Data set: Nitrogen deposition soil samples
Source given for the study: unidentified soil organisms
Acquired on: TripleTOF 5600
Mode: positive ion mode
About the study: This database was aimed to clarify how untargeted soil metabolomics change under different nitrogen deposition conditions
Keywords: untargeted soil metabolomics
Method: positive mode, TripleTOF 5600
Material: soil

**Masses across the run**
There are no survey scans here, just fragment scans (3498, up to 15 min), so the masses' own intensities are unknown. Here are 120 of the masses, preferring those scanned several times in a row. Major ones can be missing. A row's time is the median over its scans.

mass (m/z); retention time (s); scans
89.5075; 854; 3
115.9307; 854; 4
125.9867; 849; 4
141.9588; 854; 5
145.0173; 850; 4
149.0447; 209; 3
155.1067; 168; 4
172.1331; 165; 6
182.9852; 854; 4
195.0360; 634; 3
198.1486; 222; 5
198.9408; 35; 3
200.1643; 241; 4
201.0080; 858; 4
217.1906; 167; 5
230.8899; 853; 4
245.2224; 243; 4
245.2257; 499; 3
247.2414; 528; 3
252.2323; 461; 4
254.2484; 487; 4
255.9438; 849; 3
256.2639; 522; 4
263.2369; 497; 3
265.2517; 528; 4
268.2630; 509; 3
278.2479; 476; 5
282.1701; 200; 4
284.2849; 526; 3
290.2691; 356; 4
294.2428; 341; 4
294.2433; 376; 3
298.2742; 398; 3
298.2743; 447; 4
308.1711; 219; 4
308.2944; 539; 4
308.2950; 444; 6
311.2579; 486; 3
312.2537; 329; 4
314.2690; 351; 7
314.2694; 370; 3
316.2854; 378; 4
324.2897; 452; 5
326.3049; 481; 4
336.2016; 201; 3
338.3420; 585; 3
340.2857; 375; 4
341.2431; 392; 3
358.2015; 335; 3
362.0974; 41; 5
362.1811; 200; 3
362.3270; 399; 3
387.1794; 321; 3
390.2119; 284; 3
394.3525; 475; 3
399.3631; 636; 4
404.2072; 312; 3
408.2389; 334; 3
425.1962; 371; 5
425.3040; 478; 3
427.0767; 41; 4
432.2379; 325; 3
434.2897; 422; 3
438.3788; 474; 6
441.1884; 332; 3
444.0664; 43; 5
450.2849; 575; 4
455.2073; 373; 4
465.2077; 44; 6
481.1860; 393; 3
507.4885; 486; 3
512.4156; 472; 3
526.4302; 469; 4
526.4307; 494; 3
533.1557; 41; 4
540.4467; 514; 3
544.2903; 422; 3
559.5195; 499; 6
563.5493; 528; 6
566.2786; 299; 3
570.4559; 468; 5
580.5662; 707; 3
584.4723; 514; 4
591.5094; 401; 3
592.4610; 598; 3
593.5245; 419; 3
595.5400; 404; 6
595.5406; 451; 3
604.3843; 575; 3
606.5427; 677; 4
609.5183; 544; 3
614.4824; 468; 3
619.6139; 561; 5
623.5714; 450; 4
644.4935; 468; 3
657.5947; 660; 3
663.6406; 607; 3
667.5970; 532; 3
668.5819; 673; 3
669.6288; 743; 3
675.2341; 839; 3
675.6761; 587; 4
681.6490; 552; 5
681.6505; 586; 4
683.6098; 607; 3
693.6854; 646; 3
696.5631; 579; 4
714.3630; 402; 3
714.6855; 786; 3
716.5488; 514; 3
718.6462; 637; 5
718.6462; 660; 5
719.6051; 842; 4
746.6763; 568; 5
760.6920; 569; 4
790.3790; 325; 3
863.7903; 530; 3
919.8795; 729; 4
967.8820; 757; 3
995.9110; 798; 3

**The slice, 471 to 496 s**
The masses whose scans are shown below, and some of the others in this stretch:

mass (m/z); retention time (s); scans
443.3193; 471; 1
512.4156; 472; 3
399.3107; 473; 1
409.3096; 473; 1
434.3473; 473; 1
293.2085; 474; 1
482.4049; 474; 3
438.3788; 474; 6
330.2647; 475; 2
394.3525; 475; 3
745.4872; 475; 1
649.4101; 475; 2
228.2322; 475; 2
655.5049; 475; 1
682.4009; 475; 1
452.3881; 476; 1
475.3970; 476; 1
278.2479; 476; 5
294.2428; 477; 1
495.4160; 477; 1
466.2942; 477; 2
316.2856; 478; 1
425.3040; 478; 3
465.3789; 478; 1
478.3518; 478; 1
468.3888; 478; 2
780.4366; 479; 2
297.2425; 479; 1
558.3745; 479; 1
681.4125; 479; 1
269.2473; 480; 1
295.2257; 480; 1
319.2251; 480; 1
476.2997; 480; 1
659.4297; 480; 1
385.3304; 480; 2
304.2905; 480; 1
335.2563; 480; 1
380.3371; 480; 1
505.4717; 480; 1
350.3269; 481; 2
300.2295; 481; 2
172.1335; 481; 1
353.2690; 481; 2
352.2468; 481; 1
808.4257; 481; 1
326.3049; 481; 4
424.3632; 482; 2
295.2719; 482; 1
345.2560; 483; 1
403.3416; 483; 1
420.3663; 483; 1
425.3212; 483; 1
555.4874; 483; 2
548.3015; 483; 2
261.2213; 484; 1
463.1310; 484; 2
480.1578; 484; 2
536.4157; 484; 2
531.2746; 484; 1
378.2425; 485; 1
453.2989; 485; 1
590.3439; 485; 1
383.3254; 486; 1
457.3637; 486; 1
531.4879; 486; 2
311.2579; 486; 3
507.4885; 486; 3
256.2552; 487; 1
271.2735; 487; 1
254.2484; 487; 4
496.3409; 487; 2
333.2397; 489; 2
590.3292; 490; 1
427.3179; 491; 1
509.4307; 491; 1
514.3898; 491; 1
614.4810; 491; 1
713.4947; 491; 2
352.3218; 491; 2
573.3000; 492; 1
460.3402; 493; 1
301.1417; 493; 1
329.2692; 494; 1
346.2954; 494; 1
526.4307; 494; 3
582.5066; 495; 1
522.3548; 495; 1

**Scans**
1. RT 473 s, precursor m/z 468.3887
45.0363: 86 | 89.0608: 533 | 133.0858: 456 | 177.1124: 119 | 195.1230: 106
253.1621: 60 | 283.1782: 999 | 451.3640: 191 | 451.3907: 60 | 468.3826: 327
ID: Likely formula C24H50O7 ([M+NH4]+, ion C24H54NO7+). (p = 0.96).
Annotated peaks:
195.1230 C8H19O5+
283.1782 C12H27O7+
451.3640 C24H51O7+ loss of NH3
Chance of each structure for C24H50O7 [M+NH4]+:
Hexaethylene glycol monododecyl ether, CCCCCCCCCCCCOCCOCCOCCOCCOCCOCCO 0.45
CCCCCCCCCCC(C)OCCOCCOCCOCCOCCOCCO (in silico) 0.04
CCCCCCCC(CCCC)OCCOCCOCCOCCOCCOCCO 0.03
something else 0.48

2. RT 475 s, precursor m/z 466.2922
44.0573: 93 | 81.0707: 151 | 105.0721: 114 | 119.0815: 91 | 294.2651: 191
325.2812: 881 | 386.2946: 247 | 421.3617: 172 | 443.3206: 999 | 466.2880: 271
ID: Ion formula C22H45NO7P+; adduct and structure open. A better scan would help confirm this.

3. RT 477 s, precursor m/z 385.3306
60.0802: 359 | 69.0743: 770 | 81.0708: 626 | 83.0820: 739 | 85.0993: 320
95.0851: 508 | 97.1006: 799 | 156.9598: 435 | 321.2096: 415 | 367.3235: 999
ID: Tentatively the lipid MG 20:1 (C23H44O4, [M+H]+). (p = 0.59).
Annotated peaks:
81.0708 C6H9+
95.0851 C7H11+
97.1006 C7H13+
367.3235 C23H43O3+ loss of H2O

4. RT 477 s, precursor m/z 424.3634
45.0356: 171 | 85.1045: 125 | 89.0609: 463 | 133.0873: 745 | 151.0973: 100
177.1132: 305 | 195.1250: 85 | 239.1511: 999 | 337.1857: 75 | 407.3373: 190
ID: [M+NH4]+ of C22H46O6; probably Laureth-5, CCCCCCCCCCCCOCCOCCOCCOCCOCCO or a near isomer. (p = 0.74).
Annotated peaks:
151.0973 C6H15O4+
239.1511 C10H23O6+
407.3373 C22H47O6+ loss of NH3
Chance of each structure for C22H46O6 [M+NH4]+:
Laureth-5, CCCCCCCCCCCCOCCOCCOCCOCCOCCO 0.47
CCCCCCCCCCC(C)OCCOCCOCCOCCOCCO 0.17
CCCCCCCCCC(CC)OCCOCCOCCOCCOCCO 0.09
CCCCCCCC(CCCC)OCCOCCOCCOCCOCCO 0.04
something else 0.23

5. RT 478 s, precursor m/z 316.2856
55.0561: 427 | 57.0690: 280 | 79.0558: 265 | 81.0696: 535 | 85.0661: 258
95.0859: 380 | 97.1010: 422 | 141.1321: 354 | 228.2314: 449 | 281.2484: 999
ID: Ion formula C18H38NO3+; adduct and structure open. (p = 1.00).
Annotated peaks:
57.0690 C4H9+
79.0558 C6H7+
81.0696 C6H9+
85.0661 C5H9O+
95.0859 C7H11+
97.1010 C7H13+
228.2314 C14H30NO+ loss of C4H8O2
281.2484 C18H33O2+ loss of H2O + NH3

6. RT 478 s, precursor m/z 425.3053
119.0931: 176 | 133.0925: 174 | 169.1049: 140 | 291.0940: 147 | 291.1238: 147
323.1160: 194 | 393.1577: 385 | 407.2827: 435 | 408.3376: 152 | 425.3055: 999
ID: Tentative composition C28H41O3+. Another ion of the same compound would help confirm this. Much of the strong signal is not assigned to this ion.

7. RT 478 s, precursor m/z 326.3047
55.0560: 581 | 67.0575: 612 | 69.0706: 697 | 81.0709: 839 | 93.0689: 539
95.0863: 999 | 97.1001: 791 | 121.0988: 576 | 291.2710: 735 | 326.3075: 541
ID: Ion formula C20H40NO2+; adduct and structure open. (p = 1.00).
Annotated peaks:
69.0706 C5H9+
81.0709 C6H9+
93.0689 C7H9+
95.0863 C7H11+
97.1001 C7H13+
291.2710 C20H35O+ loss of H2O + NH3
326.3075 C20H40NO2+ (precursor)

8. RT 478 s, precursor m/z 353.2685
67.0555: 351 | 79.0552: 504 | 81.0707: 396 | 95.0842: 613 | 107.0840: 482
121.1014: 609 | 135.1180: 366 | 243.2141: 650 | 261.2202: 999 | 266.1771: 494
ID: Tentatively the lipid MG 18:3 (C21H36O4, [M+H]+). (p = 0.56).
Annotated peaks:
67.0555 C5H7+
79.0552 C6H7+
81.0707 C6H9+
95.0842 C7H11+
121.1014 C9H13+
135.1180 C10H15+
261.2202 C18H29O+ loss of C3H8O3

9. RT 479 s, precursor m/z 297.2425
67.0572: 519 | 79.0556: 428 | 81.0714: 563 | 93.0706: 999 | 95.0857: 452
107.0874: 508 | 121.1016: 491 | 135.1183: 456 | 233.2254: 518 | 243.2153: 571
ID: Ion formula C18H33O3+; adduct and structure open. (p = 1.00).
Annotated peaks:
79.0556 C6H7+
81.0714 C6H9+
93.0706 C7H9+
95.0857 C7H11+
121.1016 C9H13+
135.1183 C10H15+
233.2254 C17H29+ loss of CH2O2 + H2O

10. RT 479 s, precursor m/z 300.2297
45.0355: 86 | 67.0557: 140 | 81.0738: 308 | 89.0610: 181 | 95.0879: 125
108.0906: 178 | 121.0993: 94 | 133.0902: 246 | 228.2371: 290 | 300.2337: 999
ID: Fragments with one fitting formula: 89.0610 C4H9O2+, 67.0557 C5H7+. Possible markers: 89.0610 (polyethylene glycol unit).

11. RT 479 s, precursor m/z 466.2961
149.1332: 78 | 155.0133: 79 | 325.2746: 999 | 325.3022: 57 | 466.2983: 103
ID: Ion formula C22H45NO7P+; adduct and structure open. (p = 1.00).
Annotated peaks:
149.1332 C11H17+
325.2746 C20H37O3+
466.2983 C22H45NO7P+ (precursor)

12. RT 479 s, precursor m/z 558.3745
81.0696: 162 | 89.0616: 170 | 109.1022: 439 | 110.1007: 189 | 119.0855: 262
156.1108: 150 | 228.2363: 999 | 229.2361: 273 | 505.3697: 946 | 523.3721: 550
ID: Fragments with one fitting formula: 109.1022 C8H13+.

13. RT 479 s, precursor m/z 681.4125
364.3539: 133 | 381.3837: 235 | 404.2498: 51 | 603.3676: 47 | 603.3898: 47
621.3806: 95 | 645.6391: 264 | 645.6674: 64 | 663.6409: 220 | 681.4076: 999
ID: Ion formula C42H58NaO6+; adduct and structure open. Another ion of the same compound would help confirm this.

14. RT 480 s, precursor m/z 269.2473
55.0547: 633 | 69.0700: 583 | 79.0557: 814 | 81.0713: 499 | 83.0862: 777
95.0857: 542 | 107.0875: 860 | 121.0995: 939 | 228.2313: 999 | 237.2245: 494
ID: Ion formula C17H33O2+; adduct and structure open. (p = 1.00).
Annotated peaks:
55.0547 C4H7+
69.0700 C5H9+
79.0557 C6H7+
81.0713 C6H9+
83.0862 C6H11+
95.0857 C7H11+

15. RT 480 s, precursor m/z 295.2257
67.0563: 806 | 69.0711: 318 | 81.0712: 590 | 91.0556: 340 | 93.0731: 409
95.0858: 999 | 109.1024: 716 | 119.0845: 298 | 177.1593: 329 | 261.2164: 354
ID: Ion formula C18H31O3+; adduct and structure open. (p = 0.99).
Annotated peaks:
69.0711 C5H9+
81.0712 C6H9+
91.0556 C7H7+
95.0858 C7H11+
109.1024 C8H13+
119.0845 C9H11+

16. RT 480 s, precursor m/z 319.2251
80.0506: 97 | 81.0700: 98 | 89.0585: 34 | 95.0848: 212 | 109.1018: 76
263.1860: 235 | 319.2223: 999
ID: Ion formula C18H32NaO3+; adduct and structure open. Another ion of the same compound would help confirm this. (p = 0.98).
Annotated peaks:
81.0700 C6H9+
109.1018 C8H13+
319.2223 C18H32NaO3+ (precursor)

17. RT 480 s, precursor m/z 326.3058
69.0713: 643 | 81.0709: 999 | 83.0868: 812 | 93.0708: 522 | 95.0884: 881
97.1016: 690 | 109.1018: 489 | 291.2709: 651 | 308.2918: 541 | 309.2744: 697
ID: Ion formula C20H40NO2+; adduct and structure open. (p = 0.99).
Annotated peaks:
69.0713 C5H9+
81.0709 C6H9+
83.0868 C6H11+
93.0708 C7H9+
97.1016 C7H13+
109.1018 C8H13+
291.2709 C20H35O+ loss of H2O + NH3

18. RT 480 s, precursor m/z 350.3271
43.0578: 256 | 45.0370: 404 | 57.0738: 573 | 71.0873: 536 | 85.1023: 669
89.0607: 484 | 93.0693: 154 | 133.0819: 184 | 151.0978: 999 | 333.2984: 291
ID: Tentatively 2-[2-(2-tridecoxyethoxy)ethoxy]ethanol, CCCCCCCCCCCCCOCCOCCOCCO or a related isomer (C19H40O4, [M+NH4]+). A better scan would help confirm this. (p = 0.51).
Annotated peaks:
71.0873 C5H11+
85.1023 C6H13+
93.0693 C7H9+
151.0978 C6H15O4+
333.2984 C19H41O4+ loss of NH3
Chance of each structure for C19H40O4 [M+NH4]+:
2-[2-(2-tridecoxyethoxy)ethoxy]ethanol, CCCCCCCCCCCCCOCCOCCOCCO 0.31
2-[2-[2-(11-methyldodecoxy)ethoxy]ethoxy]ethanol, CC(C)CCCCCCCCCCOCCOCCOCCO 0.04
something else 0.65

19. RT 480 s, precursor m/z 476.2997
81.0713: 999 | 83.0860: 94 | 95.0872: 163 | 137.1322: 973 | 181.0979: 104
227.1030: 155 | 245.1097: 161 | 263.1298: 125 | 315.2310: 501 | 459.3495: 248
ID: Fragments with one fitting formula: 95.0872 C7H11+, 83.0860 C6H11+, 81.0713 C6H9+.

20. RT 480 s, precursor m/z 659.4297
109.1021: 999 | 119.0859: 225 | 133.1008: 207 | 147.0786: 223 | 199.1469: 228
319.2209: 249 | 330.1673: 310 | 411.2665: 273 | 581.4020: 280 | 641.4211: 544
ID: [M+H]+ of C42H58O6; best candidate, uncertain: Fucoxanthin, CC(=O)OC1CC(C)(C)C(=C=CC(C)=CC=CC(C)=CC=CC=C(C)C=CC=C(C)C(=O)CC23OC2(C)CC(O)CC3(C)C)C(C)(O)C1. (p = 0.50).
Annotated peaks:
109.1021 C8H13+
119.0859 C9H11+
133.1008 C10H13+
199.1469 C15H19+
411.2665 C30H35O+
581.4020 C40H53O3+ loss of C2H6O3
641.4211 C42H57O5+ loss of H2O
Chance of each structure for C42H58O6 [M+H]+:
Fucoxanthin, CC(=O)OC1CC(C)(C)C(=C=CC(C)=CC=CC(C)=CC=CC=C(C)C=CC=C(C)C(=O)CC23OC2(C)CC(O)CC3(C)C)C(C)(O)C1 0.50
CC(=O)OC1CC(O)C(=C=C(C)C(C)=CC=CC(C)=CC=CC=C(C)C=CC=C(C)C(=O)CC23OC2(C)CC(O)CC3(C)C)C(C)(C)C1 0.17
something else 0.33

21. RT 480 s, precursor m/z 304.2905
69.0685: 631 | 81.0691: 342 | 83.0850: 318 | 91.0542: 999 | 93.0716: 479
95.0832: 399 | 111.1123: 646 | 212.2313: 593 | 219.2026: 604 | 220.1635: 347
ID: Fragments with one fitting formula: 93.0716 C7H9+, 83.0850 C6H11+, 69.0685 C5H9+.

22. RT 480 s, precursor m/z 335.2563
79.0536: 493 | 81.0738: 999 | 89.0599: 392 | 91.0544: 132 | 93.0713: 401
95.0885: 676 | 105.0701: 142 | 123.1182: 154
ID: Comes out with scan 8, and the two masses fit one molecule, C21H36O4, as [M+H]+ there and [M+H-H2O]+ here. So this ion is probably C21H35O3+.
Annotated peaks:
79.0536 C6H7+
91.0544 C7H7+
93.0713 C7H9+
105.0701 C8H9+
123.1182 C9H15+

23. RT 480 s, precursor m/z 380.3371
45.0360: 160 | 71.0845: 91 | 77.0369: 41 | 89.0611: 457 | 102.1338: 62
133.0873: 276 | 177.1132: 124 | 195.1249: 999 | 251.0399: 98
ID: Ion formula C20H46NO5+; adduct and structure open.

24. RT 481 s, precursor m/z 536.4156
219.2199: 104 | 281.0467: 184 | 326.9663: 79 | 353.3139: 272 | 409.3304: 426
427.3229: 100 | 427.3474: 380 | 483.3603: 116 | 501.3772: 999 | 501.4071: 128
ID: Likely formula C28H54O8 ([M+NH4]+, ion C28H58NO8+). (p = 0.92).
Annotated peaks:
409.3304 C25H45O4+
501.3772 C28H53O7+ loss of H2O + NH3
Chance of each structure for C28H54O8 [M+NH4]+:
O=C(CCCCCCCCCCCCCCCCCCCCC(=O)OCC(O)CO)OCC(O)CO (in silico) 0.15
O=C(CCCCCCCCCCCCCCCCCCCCC(=O)OC(CO)CO)OC(CO)CO (in silico) 0.05
CC(C)CCCCCCCCCCCCCCCC(CC(=O)OCC(O)CO)C(=O)OCC(O)CO 0.05
something else 0.75

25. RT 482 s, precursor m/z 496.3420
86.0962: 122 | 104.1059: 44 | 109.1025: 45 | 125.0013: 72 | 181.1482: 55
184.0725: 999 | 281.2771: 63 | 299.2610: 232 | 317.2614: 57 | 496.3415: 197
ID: Fragments are those of a lysophosphatidylcholine. Mass fits LPC 16:0, C24H50NO7P, as [M+H]+.
Annotated peaks:
86.0962 C5H12N+
104.1059 C5H14NO+
109.1025 C8H13+
125.0013 C2H6O4P+
184.0725 C5H15NO4P+
496.3415 C24H51NO7P+ (precursor)

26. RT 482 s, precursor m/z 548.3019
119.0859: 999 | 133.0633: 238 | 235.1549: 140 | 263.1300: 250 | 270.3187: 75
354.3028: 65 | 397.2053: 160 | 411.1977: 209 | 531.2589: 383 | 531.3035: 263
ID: Tentative composition C33H42NO6+. A better scan would help confirm this. (p = 0.88).
Annotated peaks:
119.0859 C9H11+
235.1549 C11H23O5+
263.1300 C15H19O4+

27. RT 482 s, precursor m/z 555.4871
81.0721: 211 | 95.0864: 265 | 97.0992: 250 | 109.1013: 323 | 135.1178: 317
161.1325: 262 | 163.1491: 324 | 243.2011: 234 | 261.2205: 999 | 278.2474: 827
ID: Tentative composition C36H63N2O2+. (p = 0.79).
Annotated peaks:
95.0864 C7H11+
109.1013 C8H13+
135.1178 C10H15+
161.1325 C12H17+
163.1491 C12H19+
261.2205 C18H29O+
278.2474 C18H32NO+

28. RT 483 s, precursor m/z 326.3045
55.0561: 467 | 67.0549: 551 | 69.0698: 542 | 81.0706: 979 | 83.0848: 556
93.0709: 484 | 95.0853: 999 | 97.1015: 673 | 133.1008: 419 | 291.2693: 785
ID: Ion formula C20H40NO2+; adduct and structure open. (p = 1.00).
Annotated peaks:
67.0549 C5H7+
69.0698 C5H9+
81.0706 C6H9+
83.0848 C6H11+
93.0709 C7H9+
95.0853 C7H11+
97.1015 C7H13+
133.1008 C10H13+
291.2693 C20H35O+ loss of H2O + NH3

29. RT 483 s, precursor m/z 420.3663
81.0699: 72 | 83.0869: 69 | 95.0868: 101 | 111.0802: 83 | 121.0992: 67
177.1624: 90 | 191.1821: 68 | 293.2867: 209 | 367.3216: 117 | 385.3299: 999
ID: Tentatively the lipid MG 20:0;O (C23H46O5, [M+NH4]+). (p = 0.77).
Annotated peaks:
81.0699 C6H9+
83.0869 C6H11+
95.0868 C7H11+
111.0802 C7H11O+
177.1624 C13H21+
293.2867 C20H37O+
367.3216 C23H43O3+ loss of 2 H2O + NH3
385.3299 C23H45O4+ loss of H2O + NH3

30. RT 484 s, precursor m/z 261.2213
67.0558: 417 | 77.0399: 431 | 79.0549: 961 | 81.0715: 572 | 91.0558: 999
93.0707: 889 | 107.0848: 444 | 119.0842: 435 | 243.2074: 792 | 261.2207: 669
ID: Ion formula C18H29O+; adduct and structure open. (p = 1.00).
Annotated peaks:
67.0558 C5H7+
77.0399 C6H5+
79.0549 C6H7+
81.0715 C6H9+
91.0558 C7H7+
93.0707 C7H9+
107.0848 C8H11+
119.0842 C9H11+
261.2207 C18H29O+ (precursor)

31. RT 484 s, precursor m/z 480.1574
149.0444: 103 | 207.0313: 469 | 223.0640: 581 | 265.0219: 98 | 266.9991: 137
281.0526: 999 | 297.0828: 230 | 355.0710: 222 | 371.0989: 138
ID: No confident match or formula.

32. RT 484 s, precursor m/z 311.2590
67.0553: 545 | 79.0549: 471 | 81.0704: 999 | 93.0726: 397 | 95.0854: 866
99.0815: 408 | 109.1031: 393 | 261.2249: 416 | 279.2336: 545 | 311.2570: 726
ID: Tentatively the lipid FA 18:2;O methyl ester (C19H34O3, [M+H]+). (p = 0.63).
Annotated peaks:
67.0553 C5H7+
79.0549 C6H7+
81.0704 C6H9+
95.0854 C7H11+
99.0815 C6H11O+
279.2336 C18H31O2+ loss of CH4O
311.2570 C19H35O3+ (precursor)

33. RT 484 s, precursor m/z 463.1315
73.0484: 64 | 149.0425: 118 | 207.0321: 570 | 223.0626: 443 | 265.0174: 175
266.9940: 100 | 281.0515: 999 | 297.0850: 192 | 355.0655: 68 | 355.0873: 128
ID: Reads as siloxane background ion. (p = 0.95)

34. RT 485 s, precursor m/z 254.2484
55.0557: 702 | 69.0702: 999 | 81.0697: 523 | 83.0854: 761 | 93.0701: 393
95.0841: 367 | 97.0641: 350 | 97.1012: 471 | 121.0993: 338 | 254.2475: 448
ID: Ion formula C16H32NO+; adduct and structure open. (p = 1.00).
Annotated peaks:
55.0557 C4H7+
69.0702 C5H9+
81.0697 C6H9+
83.0854 C6H11+
93.0701 C7H9+
95.0841 C7H11+
97.0641 C6H9O+
97.1012 C7H13+
254.2475 C16H32NO+ (precursor)

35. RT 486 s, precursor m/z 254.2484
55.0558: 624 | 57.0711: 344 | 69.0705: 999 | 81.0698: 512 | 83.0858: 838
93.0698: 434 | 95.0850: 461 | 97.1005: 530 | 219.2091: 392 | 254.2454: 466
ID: Ion formula C16H32NO+; adduct and structure open. (p = 1.00).
Annotated peaks:
55.0558 C4H7+
57.0711 C4H9+
69.0705 C5H9+
81.0698 C6H9+
83.0858 C6H11+
93.0698 C7H9+
95.0850 C7H11+
97.1005 C7H13+
219.2091 C16H27+ loss of H2O + NH3
254.2454 C16H32NO+ (precursor)

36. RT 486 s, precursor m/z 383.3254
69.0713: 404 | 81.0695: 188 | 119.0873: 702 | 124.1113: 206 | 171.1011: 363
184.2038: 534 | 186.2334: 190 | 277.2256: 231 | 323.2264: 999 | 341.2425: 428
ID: Fragments with one fitting formula: 69.0713 C5H9+.

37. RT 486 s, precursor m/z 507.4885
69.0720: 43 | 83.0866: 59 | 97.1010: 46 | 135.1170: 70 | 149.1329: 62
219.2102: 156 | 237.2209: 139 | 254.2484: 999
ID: Ion formula C32H63N2O2+; adduct and structure open. (p = 0.91).
Annotated peaks:
83.0866 C6H11+
97.1010 C7H13+
135.1170 C10H15+
149.1329 C11H17+
219.2102 C16H27+
237.2209 C16H29O+
254.2484 C16H32NO+

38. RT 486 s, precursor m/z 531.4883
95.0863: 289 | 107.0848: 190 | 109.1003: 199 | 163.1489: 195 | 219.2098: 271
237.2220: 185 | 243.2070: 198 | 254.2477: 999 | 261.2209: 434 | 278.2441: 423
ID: Fragments with one fitting formula: 163.1489 C12H19+, 95.0863 C7H11+.

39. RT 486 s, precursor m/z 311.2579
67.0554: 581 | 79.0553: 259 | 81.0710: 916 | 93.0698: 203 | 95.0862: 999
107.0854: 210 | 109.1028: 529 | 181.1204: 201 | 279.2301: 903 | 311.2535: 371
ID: Ion formula C19H35O3+; adduct and structure open. (p = 1.00).
Annotated peaks:
67.0554 C5H7+
79.0553 C6H7+
81.0710 C6H9+
93.0698 C7H9+
95.0862 C7H11+
107.0854 C8H11+
109.1028 C8H13+
279.2301 C18H31O2+ loss of CH4O

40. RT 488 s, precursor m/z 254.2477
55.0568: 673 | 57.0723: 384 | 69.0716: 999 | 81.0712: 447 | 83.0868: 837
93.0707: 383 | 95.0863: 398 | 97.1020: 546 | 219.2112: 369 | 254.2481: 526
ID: Ion formula C16H32NO+; adduct and structure open. (p = 1.00).
Annotated peaks:
69.0716 C5H9+
81.0712 C6H9+
83.0868 C6H11+
93.0707 C7H9+
95.0863 C7H11+
97.1020 C7H13+
219.2112 C16H27+ loss of H2O + NH3
254.2481 C16H32NO+ (precursor)

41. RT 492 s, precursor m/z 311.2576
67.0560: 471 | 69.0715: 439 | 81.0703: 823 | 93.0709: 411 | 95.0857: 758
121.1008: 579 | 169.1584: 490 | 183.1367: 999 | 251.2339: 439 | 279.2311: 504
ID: Ion formula C19H35O3+; adduct and structure open. (p = 1.00).
Annotated peaks:
69.0715 C5H9+
81.0703 C6H9+
93.0709 C7H9+
95.0857 C7H11+
121.1008 C9H13+
169.1584 C11H21O+
183.1367 C11H19O2+
279.2311 C18H31O2+ loss of CH4O

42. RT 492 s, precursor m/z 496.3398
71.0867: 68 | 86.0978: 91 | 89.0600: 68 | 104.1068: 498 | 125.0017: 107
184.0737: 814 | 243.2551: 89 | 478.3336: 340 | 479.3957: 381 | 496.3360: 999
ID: [M+H]+ of LPC 16:0, C24H50NO7P (rule-based lipid annotation).
Annotated peaks:
71.0867 C5H11+
86.0978 C5H12N+
104.1068 C5H14NO+
184.0737 C5H15NO4P+
478.3336 C24H49NO6P+ loss of H2O
496.3360 C24H51NO7P+ (precursor)

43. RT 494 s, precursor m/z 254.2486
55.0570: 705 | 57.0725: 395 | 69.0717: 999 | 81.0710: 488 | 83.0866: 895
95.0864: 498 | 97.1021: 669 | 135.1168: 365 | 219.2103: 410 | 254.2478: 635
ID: Ion formula C16H32NO+; adduct and structure open. (p = 1.00).
Annotated peaks:
81.0710 C6H9+
83.0866 C6H11+
95.0864 C7H11+
97.1021 C7H13+
135.1168 C10H15+
219.2103 C16H27+ loss of H2O + NH3
254.2478 C16H32NO+ (precursor)

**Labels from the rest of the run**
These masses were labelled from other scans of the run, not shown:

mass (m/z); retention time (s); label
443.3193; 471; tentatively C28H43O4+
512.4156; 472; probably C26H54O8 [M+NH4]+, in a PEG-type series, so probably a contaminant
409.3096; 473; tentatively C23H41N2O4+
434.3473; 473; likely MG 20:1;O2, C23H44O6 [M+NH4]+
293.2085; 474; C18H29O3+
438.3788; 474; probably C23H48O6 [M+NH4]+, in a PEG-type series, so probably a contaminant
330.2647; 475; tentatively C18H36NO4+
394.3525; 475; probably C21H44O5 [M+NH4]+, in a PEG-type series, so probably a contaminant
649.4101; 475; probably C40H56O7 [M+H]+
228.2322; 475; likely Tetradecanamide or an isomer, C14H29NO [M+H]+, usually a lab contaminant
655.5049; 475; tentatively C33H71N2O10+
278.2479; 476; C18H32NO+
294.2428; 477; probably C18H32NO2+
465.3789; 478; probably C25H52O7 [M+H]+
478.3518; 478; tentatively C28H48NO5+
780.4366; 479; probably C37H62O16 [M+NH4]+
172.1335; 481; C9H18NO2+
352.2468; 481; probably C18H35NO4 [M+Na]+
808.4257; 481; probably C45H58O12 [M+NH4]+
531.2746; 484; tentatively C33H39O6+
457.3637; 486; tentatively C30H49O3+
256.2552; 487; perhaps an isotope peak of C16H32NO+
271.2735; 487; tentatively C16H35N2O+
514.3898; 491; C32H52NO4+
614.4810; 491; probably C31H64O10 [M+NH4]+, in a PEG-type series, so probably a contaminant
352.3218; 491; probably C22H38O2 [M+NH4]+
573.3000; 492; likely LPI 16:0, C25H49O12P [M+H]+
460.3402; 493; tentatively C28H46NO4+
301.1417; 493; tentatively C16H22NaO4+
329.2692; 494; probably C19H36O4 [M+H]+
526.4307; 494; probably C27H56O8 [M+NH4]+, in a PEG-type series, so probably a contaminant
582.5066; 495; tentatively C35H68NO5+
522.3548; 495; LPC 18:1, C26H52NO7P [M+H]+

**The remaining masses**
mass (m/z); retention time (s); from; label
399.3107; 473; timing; probably [M+Na]+ of the molecule that gives 394.3525 (C21H44O5), in a PEG-type series, so probably a contaminant
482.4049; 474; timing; probably [M+NH4]+ of the molecule that gives 465.3789 (C25H52O7)
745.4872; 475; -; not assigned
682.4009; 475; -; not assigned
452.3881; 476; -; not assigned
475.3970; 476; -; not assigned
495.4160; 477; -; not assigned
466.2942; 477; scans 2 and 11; probably C22H45NO7P+
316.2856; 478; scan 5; C18H38NO3+
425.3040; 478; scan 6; tentatively C28H41O3+ (the spectrum may be mixed)
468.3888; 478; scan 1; probably C24H50O7 [M+NH4]+, in a PEG-type series, so probably a contaminant
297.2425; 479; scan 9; C18H33O3+
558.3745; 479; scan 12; not assigned
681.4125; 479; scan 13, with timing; probably [M+Na]+ of the molecule that gives 659.4297 (tentatively Fucoxanthin)
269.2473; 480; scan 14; C17H33O2+
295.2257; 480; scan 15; C18H31O3+
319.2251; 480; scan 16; probably C18H32NaO3+
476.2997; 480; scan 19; not assigned
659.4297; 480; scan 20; tentatively Fucoxanthin, C42H58O6 [M+H]+
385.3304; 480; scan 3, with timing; tentatively MG 20:1, C23H44O4 [M+H]+, though it may just be [M+H-H2O]+ of the molecule that gives 420.3663 (tentatively MG 20:0;O)
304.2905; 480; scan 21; not assigned
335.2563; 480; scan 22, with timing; probably [M+H-H2O]+ of the molecule that gives 353.2690 (tentatively MG 18:3)
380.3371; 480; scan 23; probably C20H46NO5+, in a PEG-type series, so probably a contaminant
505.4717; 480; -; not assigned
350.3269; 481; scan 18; tentatively 2-[2-(2-tridecoxyethoxy)ethoxy]ethanol or an isomer, C19H40O4 [M+NH4]+, usually a lab contaminant
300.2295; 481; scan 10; not assigned
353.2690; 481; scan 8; tentatively MG 18:3, C21H36O4 [M+H]+
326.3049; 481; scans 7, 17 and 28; C20H40NO2+
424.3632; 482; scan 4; likely Laureth-5 or an isomer, C22H46O6 [M+NH4]+, usually a lab contaminant
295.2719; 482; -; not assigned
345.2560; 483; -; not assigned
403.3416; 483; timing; probably [M+H]+ of the molecule that gives 420.3663 (tentatively MG 20:0;O)
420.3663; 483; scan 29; tentatively MG 20:0;O, C23H46O5 [M+NH4]+
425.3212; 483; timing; probably [M+Na]+ of the molecule that gives 420.3663 (tentatively MG 20:0;O)
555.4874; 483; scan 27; tentatively C36H63N2O2+
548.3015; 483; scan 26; tentatively C33H42NO6+
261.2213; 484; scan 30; C18H29O+
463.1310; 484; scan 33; probably a siloxane background ion
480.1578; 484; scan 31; not assigned
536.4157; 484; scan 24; probably C28H54O8 [M+NH4]+
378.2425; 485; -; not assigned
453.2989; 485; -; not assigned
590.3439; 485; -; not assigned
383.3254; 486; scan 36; not assigned
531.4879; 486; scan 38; not assigned
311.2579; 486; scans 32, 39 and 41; tentatively FA 18:2;O methyl ester, C19H34O3 [M+H]+
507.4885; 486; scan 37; C32H63N2O2+
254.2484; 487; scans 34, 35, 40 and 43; C16H32NO+
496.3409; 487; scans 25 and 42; LPC 16:0, C24H50NO7P [M+H]+
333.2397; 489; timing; probably [M+Na]+ of the molecule that gives 311.2579 (tentatively FA 18:2;O methyl ester)
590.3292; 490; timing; probably [M+NH4]+ of the molecule that gives 573.3000 (likely LPI 16:0)
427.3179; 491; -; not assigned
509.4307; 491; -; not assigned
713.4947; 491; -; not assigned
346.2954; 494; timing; probably [M+NH4]+ of the molecule that gives 329.2692 (C19H36O4)

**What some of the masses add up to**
- At 475 s, 2 masses probably come from one molecule, C21H44O5, in a PEG-type series, so probably a contaminant: 394.3525 [M+NH4]+ and 399.3107 [M+Na]+.
- At 478 s, 2 masses probably come from one molecule, C25H52O7: 465.3789 [M+H]+ and 482.4049 [M+NH4]+.
- At 480 s, 2 masses probably come from one molecule, tentatively Fucoxanthin (C42H58O6): 659.4297 [M+H]+ and 681.4125 [M+Na]+.
- At 481 s, 2 masses probably come from one molecule, tentatively MG 18:3 (C21H36O4): 353.2690 [M+H]+ and 335.2563 [M+H-H2O]+.
- At 483 s, 3 masses probably come from one molecule, tentatively MG 20:0;O (C23H46O5): 420.3663 [M+NH4]+, 403.3416 [M+H]+ and 425.3212 [M+Na]+.
- At 486 s, 2 masses probably come from one molecule, tentatively FA 18:2;O methyl ester (C19H34O3): 311.2579 [M+H]+ and 333.2397 [M+Na]+.
- At 492 s, 2 masses probably come from one molecule, likely LPI 16:0 (C25H49O12P): 573.3000 [M+H]+ and 590.3292 [M+NH4]+.
- At 494 s, 2 masses probably come from one molecule, C19H36O4: 329.2692 [M+H]+ and 346.2954 [M+NH4]+.